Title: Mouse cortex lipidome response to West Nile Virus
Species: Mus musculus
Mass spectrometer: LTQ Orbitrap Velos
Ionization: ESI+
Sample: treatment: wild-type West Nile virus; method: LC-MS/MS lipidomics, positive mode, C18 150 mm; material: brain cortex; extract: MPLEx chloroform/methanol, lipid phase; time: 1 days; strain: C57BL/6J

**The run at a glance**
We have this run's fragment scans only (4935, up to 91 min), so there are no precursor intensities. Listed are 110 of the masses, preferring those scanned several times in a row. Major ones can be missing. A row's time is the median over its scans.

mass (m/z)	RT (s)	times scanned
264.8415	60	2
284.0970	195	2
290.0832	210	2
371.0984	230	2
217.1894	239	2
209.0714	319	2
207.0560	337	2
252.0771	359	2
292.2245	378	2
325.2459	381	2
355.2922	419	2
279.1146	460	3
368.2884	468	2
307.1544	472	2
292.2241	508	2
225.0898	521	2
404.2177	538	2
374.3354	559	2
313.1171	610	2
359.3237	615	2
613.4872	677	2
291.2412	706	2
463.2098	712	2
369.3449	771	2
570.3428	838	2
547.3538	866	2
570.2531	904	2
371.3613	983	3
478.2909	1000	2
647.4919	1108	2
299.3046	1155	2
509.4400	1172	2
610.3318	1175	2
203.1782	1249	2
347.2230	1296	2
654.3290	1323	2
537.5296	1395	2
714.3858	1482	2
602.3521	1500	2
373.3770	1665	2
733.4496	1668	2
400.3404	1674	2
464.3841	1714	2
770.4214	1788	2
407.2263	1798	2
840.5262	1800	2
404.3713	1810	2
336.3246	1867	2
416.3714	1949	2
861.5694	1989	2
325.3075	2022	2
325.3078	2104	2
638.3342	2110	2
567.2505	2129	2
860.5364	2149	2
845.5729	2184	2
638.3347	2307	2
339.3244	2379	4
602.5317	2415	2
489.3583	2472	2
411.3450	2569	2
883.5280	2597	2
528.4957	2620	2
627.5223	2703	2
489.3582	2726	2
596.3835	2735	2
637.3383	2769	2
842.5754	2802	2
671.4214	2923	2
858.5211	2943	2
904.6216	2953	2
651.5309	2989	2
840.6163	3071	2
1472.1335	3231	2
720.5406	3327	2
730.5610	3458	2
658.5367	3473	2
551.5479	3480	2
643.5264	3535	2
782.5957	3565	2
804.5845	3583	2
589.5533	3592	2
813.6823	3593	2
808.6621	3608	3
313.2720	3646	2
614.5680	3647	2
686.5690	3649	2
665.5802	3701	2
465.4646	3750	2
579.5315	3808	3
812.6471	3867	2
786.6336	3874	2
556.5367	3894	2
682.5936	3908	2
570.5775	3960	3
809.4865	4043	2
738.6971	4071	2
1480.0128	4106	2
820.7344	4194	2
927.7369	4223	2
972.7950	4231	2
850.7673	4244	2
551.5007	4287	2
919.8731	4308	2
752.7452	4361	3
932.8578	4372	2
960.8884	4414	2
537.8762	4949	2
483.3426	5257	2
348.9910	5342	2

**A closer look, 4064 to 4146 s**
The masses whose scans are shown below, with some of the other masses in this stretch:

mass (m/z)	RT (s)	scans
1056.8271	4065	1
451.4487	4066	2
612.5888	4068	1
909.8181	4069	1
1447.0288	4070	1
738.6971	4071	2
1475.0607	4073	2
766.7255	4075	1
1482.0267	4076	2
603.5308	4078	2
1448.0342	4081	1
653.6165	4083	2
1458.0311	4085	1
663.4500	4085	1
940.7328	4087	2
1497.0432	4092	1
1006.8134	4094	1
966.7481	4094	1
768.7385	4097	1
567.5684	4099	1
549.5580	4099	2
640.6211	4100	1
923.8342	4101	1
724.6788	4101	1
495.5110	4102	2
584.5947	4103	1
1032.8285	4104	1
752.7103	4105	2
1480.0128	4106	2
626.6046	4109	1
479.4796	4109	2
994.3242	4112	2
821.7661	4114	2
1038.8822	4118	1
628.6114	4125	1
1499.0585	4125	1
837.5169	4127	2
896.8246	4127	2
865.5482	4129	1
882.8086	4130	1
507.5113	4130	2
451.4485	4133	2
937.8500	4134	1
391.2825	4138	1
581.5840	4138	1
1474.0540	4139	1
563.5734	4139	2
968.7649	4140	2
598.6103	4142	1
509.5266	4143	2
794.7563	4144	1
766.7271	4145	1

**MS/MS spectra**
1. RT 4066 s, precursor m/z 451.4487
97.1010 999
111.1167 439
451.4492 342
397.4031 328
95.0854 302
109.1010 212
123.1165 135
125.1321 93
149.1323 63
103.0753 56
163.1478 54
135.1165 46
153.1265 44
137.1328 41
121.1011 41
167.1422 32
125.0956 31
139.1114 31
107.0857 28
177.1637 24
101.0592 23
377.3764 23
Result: Precursor ion composition C30H59O2+; no structure assigned.
Assigned peaks:
  451.4492: C30H59O2+ precursor
  397.4031: C26H53O2+ (C4H6 lost)
  163.1478: C12H19+
  153.1265: C10H17O+
  149.1323: C11H17+
  137.1328: C10H17+
  135.1165: C10H15+
  125.1321: C9H17+
  123.1165: C9H15+
  121.1011: C9H13+
  111.1167: C8H15+
  109.1010: C8H13+
  103.0753: C5H11O2+
  97.1010: C7H13+
  95.0854: C7H11+

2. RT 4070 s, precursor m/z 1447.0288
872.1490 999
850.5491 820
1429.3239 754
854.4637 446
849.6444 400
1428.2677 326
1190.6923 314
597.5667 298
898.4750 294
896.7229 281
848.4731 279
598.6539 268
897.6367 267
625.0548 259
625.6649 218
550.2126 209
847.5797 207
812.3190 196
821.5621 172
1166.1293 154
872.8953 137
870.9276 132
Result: Tentative composition C79H150NO17P2+. Some main peaks are unassigned, so the spectrum may be mixed.

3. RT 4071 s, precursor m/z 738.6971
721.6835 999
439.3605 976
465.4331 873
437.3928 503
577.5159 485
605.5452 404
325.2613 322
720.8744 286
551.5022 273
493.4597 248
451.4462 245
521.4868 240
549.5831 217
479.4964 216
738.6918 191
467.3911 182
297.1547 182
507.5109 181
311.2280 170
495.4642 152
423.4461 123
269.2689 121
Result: Tentative composition C46H92NO5+. This scan alone may not settle the call. Some main peaks are unassigned, so the spectrum may be mixed.

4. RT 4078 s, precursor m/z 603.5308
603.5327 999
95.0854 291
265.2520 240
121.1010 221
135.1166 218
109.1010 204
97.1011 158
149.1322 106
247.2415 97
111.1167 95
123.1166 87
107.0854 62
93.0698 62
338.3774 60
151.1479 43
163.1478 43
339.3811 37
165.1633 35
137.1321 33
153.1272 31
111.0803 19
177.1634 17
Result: Composition C39H71O4+; not identified further.
Assigned peaks:
  603.5327: C39H71O4+ precursor
  265.2520: C18H33O+
  247.2415: C18H31+
  177.1634: C13H21+
  165.1633: C12H21+
  163.1478: C12H19+
  153.1272: C10H17O+
  151.1479: C11H19+
  149.1322: C11H17+
  137.1321: C10H17+
  135.1166: C10H15+
  123.1166: C9H15+
  121.1010: C9H13+
  111.1167: C8H15+
  111.0803: C7H11O+
  109.1010: C8H13+
  107.0854: C8H11+
  97.1011: C7H13+
  95.0854: C7H11+
  93.0698: C7H9+

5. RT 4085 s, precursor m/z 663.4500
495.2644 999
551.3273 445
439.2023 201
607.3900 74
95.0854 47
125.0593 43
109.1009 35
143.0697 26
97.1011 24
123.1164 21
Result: C42H63O4P, seen as [M+H]+. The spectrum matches Tris(2,4-di-tert-butylphenyl)phosphate, c1(C(C)(C)C)ccc(OP(=O)(Oc2ccc(C(C)(C)C)cc2C(C)(C)C)Oc2ccc(C(C)(C)C)cc2C(C)(C)C)c(C(C)(C)C)c1 (MSI level 2). Compound class: Organic phosphoric acids and derivatives.
Assigned peaks:
  607.3900: C38H56O4P+ (C4H8 lost)
  551.3273: C34H48O4P+
  495.2644: C30H40O4P+
  439.2023: C26H32O4P+

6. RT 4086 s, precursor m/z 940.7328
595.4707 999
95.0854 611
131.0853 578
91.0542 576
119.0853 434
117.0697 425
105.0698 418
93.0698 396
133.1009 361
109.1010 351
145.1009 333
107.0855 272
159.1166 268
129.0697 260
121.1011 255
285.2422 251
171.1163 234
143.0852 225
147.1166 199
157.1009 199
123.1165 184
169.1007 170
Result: triacylglycerol; TG 58:12; C61H94O6; [M+NH4]+.
Assigned peaks:
  595.4707: C39H63O4+
  285.2422: C17H33O3+
  171.1163: C13H15+
  169.1007: C13H13+
  159.1166: C12H15+
  157.1009: C12H13+
  147.1166: C11H15+
  145.1009: C11H13+
  143.0852: C11H11+
  133.1009: C10H13+
  131.0853: C10H11+
  129.0697: C10H9+
  123.1165: C9H15+
  121.1011: C9H13+
  119.0853: C9H11+
  117.0697: C9H9+
  109.1010: C8H13+
  107.0855: C8H11+
  105.0698: C8H9+
  95.0854: C7H11+
  93.0698: C7H9+
  91.0542: C7H7+

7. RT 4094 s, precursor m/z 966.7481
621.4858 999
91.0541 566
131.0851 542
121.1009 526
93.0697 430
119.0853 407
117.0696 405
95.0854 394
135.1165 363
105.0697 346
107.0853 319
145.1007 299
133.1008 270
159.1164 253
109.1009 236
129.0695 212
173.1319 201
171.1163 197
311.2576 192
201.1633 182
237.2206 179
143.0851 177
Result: [M+NH4]+ of TG 60:13, C63H96O6 (rule-based lipid annotation).
Assigned peaks:
  621.4858: C41H65O4+
  311.2576: C19H35O3+
  237.2206: C16H29O+
  201.1633: C15H21+
  173.1319: C13H17+
  171.1163: C13H15+
  159.1164: C12H15+
  145.1007: C11H13+
  143.0851: C11H11+
  135.1165: C10H15+
  133.1008: C10H13+
  131.0851: C10H11+
  129.0695: C10H9+
  121.1009: C9H13+
  119.0853: C9H11+
  117.0696: C9H9+
  109.1009: C8H13+
  107.0853: C8H11+
  105.0697: C8H9+
  95.0854: C7H11+
  93.0697: C7H9+
  91.0541: C7H7+

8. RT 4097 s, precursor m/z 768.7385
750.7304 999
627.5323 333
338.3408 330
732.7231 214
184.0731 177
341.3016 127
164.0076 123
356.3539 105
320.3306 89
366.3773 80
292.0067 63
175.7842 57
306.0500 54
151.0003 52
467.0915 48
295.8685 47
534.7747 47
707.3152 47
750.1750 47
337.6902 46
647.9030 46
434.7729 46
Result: Lipid Cer 48:0;O4 (C48H97NO5, [M+H]+); chains and positions are not fixed.
Assigned peaks:
  750.7304: C48H96NO4+ (H2O lost)
  732.7231: C48H94NO3+ (2 H2O lost)
  338.3408: C22H44NO+
  320.3306: C22H42N+

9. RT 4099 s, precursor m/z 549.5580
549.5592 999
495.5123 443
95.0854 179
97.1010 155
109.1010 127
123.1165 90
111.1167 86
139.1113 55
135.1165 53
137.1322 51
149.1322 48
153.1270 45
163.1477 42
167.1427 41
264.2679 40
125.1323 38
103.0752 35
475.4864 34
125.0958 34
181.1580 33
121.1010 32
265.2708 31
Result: Tentative composition C37H73O2+. This scan alone may not settle the call.
Assigned peaks:
  549.5592: C37H73O2+ precursor
  495.5123: C33H67O2+ (C4H6 lost)
  475.4864: C33H63O+ (C4H10O lost)
  181.1580: C12H21O+
  167.1427: C11H19O+
  163.1477: C12H19+
  153.1270: C10H17O+
  149.1322: C11H17+
  139.1113: C9H15O+
  137.1322: C10H17+
  135.1165: C10H15+
  125.1323: C9H17+
  125.0958: C8H13O+
  123.1165: C9H15+
  121.1010: C9H13+
  111.1167: C8H15+
  109.1010: C8H13+
  103.0752: C5H11O2+
  97.1010: C7H13+
  95.0854: C7H11+

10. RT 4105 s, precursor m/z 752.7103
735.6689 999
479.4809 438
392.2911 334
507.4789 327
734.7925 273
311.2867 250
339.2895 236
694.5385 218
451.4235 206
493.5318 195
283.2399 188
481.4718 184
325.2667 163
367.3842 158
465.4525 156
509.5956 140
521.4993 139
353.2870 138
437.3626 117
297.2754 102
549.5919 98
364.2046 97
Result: Tentative composition C47H94NO5+.

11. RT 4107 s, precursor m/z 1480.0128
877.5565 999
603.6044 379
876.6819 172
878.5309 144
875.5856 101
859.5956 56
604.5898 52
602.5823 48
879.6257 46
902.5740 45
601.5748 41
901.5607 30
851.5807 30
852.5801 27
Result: Tentative composition C81H150NaO17P2+. This scan alone may not settle the call. Some main peaks are unassigned, so the spectrum may be mixed.

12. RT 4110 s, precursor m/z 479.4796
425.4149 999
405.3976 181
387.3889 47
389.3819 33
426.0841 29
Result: Tentative composition C32H63O2+. This scan alone may not settle the call. Some main peaks are unassigned, so the spectrum may be mixed.

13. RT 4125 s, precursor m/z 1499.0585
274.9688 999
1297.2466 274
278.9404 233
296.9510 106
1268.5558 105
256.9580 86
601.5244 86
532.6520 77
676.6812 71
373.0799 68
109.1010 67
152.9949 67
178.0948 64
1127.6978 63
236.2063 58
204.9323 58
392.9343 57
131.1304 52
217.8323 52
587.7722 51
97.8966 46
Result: Tentative composition C83H154NO17P2+.
Assigned peaks:
  373.0799: C12H23O9P2+
  152.9949: C3H6O5P+
  109.1010: C8H13+

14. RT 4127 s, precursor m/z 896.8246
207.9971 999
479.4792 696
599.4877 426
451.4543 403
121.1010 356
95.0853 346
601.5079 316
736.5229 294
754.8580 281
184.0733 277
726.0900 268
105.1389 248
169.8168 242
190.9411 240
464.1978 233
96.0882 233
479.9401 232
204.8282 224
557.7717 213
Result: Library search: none. No confident formula. Low-mass fragments fit 121.1010 C9H13+, 95.0853 C7H11+.

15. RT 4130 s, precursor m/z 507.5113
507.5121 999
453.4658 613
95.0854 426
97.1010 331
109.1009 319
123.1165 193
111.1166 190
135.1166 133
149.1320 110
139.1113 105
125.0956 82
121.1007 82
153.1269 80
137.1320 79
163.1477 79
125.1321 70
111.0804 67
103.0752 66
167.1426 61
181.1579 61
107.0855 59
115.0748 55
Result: Tentative composition C34H67O2+.
Assigned peaks:
  507.5121: C34H67O2+ precursor
  453.4658: C30H61O2+ (C4H6 lost)
  181.1579: C12H21O+
  167.1426: C11H19O+
  163.1477: C12H19+
  153.1269: C10H17O+
  149.1320: C11H17+
  139.1113: C9H15O+
  137.1320: C10H17+
  135.1166: C10H15+
  125.1321: C9H17+
  125.0956: C8H13O+
  123.1165: C9H15+
  121.1007: C9H13+
  115.0748: C6H11O2+
  111.1166: C8H15+
  111.0804: C7H11O+
  109.1009: C8H13+
  107.0855: C8H11+
  103.0752: C5H11O2+
  97.1010: C7H13+
  95.0854: C7H11+

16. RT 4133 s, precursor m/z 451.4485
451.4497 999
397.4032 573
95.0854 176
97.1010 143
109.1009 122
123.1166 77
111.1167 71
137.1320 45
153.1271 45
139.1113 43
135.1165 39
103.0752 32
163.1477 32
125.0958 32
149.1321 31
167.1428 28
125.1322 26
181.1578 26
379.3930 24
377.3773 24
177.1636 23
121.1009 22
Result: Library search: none. Formula candidates: C30H59O2+ 0.90. Assuming C30H59O2+: assigned product ions: 397.4032 C26H53O2+, 379.3930 C26H51O+, 377.3773 C26H49O+, 181.1578 C12H21O+, 177.1636 C13H21+, 167.1428 C11H19O+, 163.1477 C12H19+, 153.1271 C10H17O+, 149.1321 C11H17+, 139.1113 C9H15O+, 137.1320 C10H17+, 135.1165 C10H15+, 125.1322 C9H17+, 125.0958 C8H13O+, 123.1166 C9H15+, 111.1167 C8H15+, 109.1009 C8H13+, 103.0752 C5H11O2+, 97.1010 C7H13+, 95.0854 C7H11+.

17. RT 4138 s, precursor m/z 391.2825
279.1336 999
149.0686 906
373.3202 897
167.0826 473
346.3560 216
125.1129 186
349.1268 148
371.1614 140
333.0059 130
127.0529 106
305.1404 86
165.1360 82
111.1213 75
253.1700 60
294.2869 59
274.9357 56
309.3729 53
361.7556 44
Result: Tentative composition C24H39O4+. This scan alone may not settle the call. Some main peaks are unassigned, so the spectrum may be mixed.

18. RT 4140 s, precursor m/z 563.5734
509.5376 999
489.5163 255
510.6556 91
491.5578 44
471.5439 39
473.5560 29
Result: Tentative composition C38H75O2+. This ion alone may not settle the call.

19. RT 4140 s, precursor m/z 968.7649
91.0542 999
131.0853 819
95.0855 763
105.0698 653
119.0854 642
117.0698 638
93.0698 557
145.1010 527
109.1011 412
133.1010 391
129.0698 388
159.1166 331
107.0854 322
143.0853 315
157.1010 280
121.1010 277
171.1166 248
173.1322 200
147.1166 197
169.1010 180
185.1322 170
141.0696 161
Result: Tentative composition C63H102NO6+.
Assigned peaks:
  185.1322: C14H17+
  173.1322: C13H17+
  171.1166: C13H15+
  169.1010: C13H13+
  159.1166: C12H15+
  157.1010: C12H13+
  147.1166: C11H15+
  145.1010: C11H13+
  143.0853: C11H11+
  141.0696: C11H9+
  133.1010: C10H13+
  131.0853: C10H11+
  129.0698: C10H9+
  121.1010: C9H13+
  119.0854: C9H11+
  117.0698: C9H9+
  109.1011: C8H13+
  107.0854: C8H11+
  105.0698: C8H9+
  95.0855: C7H11+
  93.0698: C7H9+
  91.0542: C7H7+

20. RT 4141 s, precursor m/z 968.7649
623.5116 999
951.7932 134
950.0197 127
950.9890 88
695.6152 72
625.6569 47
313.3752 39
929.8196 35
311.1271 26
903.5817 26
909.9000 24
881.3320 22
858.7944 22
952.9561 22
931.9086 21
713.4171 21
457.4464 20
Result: Tentative composition C63H102NO6+. Class: Glycerolipids.
Assigned peaks:
  695.6152: C43H83O6+
  623.5116: C37H69NO6+•

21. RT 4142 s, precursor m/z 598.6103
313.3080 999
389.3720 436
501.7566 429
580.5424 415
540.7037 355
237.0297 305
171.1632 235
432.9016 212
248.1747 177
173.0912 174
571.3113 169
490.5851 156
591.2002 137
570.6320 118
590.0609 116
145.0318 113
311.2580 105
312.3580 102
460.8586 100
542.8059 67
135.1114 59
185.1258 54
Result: Tentative composition C38H80NO3+.

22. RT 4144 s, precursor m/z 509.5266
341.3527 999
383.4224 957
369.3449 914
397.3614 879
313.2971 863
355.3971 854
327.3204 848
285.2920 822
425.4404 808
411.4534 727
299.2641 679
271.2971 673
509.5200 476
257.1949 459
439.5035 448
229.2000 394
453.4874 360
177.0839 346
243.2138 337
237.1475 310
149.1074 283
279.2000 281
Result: Tentative composition C34H69O2+. Some main peaks are unassigned, so the spectrum may be mixed.

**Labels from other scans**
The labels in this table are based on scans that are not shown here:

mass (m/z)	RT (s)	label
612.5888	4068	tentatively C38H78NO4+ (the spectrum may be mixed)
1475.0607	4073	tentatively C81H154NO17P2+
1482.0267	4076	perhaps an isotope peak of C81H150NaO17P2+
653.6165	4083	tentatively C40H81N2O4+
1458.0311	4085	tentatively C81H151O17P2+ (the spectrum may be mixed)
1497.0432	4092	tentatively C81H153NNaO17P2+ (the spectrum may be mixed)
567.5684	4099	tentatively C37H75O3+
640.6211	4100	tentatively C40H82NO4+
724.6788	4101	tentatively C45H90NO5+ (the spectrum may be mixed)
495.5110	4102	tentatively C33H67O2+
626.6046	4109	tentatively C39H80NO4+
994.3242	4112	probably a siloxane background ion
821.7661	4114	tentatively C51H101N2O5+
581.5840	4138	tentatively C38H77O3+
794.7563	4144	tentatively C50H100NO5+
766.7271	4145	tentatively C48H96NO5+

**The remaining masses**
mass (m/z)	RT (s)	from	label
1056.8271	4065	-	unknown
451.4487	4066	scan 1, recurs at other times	C30H59O2+ (perhaps background, or a peak's tail)
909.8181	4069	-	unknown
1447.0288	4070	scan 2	tentatively C79H150NO17P2+ (the spectrum may be mixed)
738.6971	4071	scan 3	tentatively C46H92NO5+ (the spectrum may be mixed)
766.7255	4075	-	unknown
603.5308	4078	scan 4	C39H71O4+
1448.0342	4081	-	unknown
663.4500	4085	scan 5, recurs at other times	putatively Tris(2,4-di-tert-butylphenyl)phosphate, C42H63O4P [M+H]+, usually a lab contaminant (perhaps background, or a peak's tail)
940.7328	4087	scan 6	TG 58:12, C61H94O6 [M+NH4]+
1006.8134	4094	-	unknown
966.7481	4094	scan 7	TG 60:13, C63H96O6 [M+NH4]+
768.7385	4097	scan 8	Cer 48:0;O4, C48H97NO5 [M+H]+
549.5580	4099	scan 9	tentatively C37H73O2+
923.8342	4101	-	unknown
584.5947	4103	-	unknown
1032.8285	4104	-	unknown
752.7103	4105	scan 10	tentatively C47H94NO5+
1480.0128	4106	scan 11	tentatively C81H150NaO17P2+ (the spectrum may be mixed)
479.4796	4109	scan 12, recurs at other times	tentatively C32H63O2+ (the spectrum may be mixed) (perhaps background, or a peak's tail)
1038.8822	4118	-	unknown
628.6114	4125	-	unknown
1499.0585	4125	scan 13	tentatively C83H154NO17P2+
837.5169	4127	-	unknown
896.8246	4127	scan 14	unknown
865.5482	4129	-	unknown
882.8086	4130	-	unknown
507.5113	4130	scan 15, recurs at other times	tentatively C34H67O2+ (perhaps background, or a peak's tail)
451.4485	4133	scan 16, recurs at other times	unknown (perhaps background, or a peak's tail)
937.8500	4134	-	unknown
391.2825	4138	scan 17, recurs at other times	tentatively C24H39O4+ (the spectrum may be mixed) (perhaps background, or a peak's tail)
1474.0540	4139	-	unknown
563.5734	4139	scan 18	tentatively C38H75O2+
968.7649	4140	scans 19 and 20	tentatively C63H102NO6+
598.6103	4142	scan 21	tentatively C38H80NO3+
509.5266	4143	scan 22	tentatively C34H69O2+ (the spectrum may be mixed)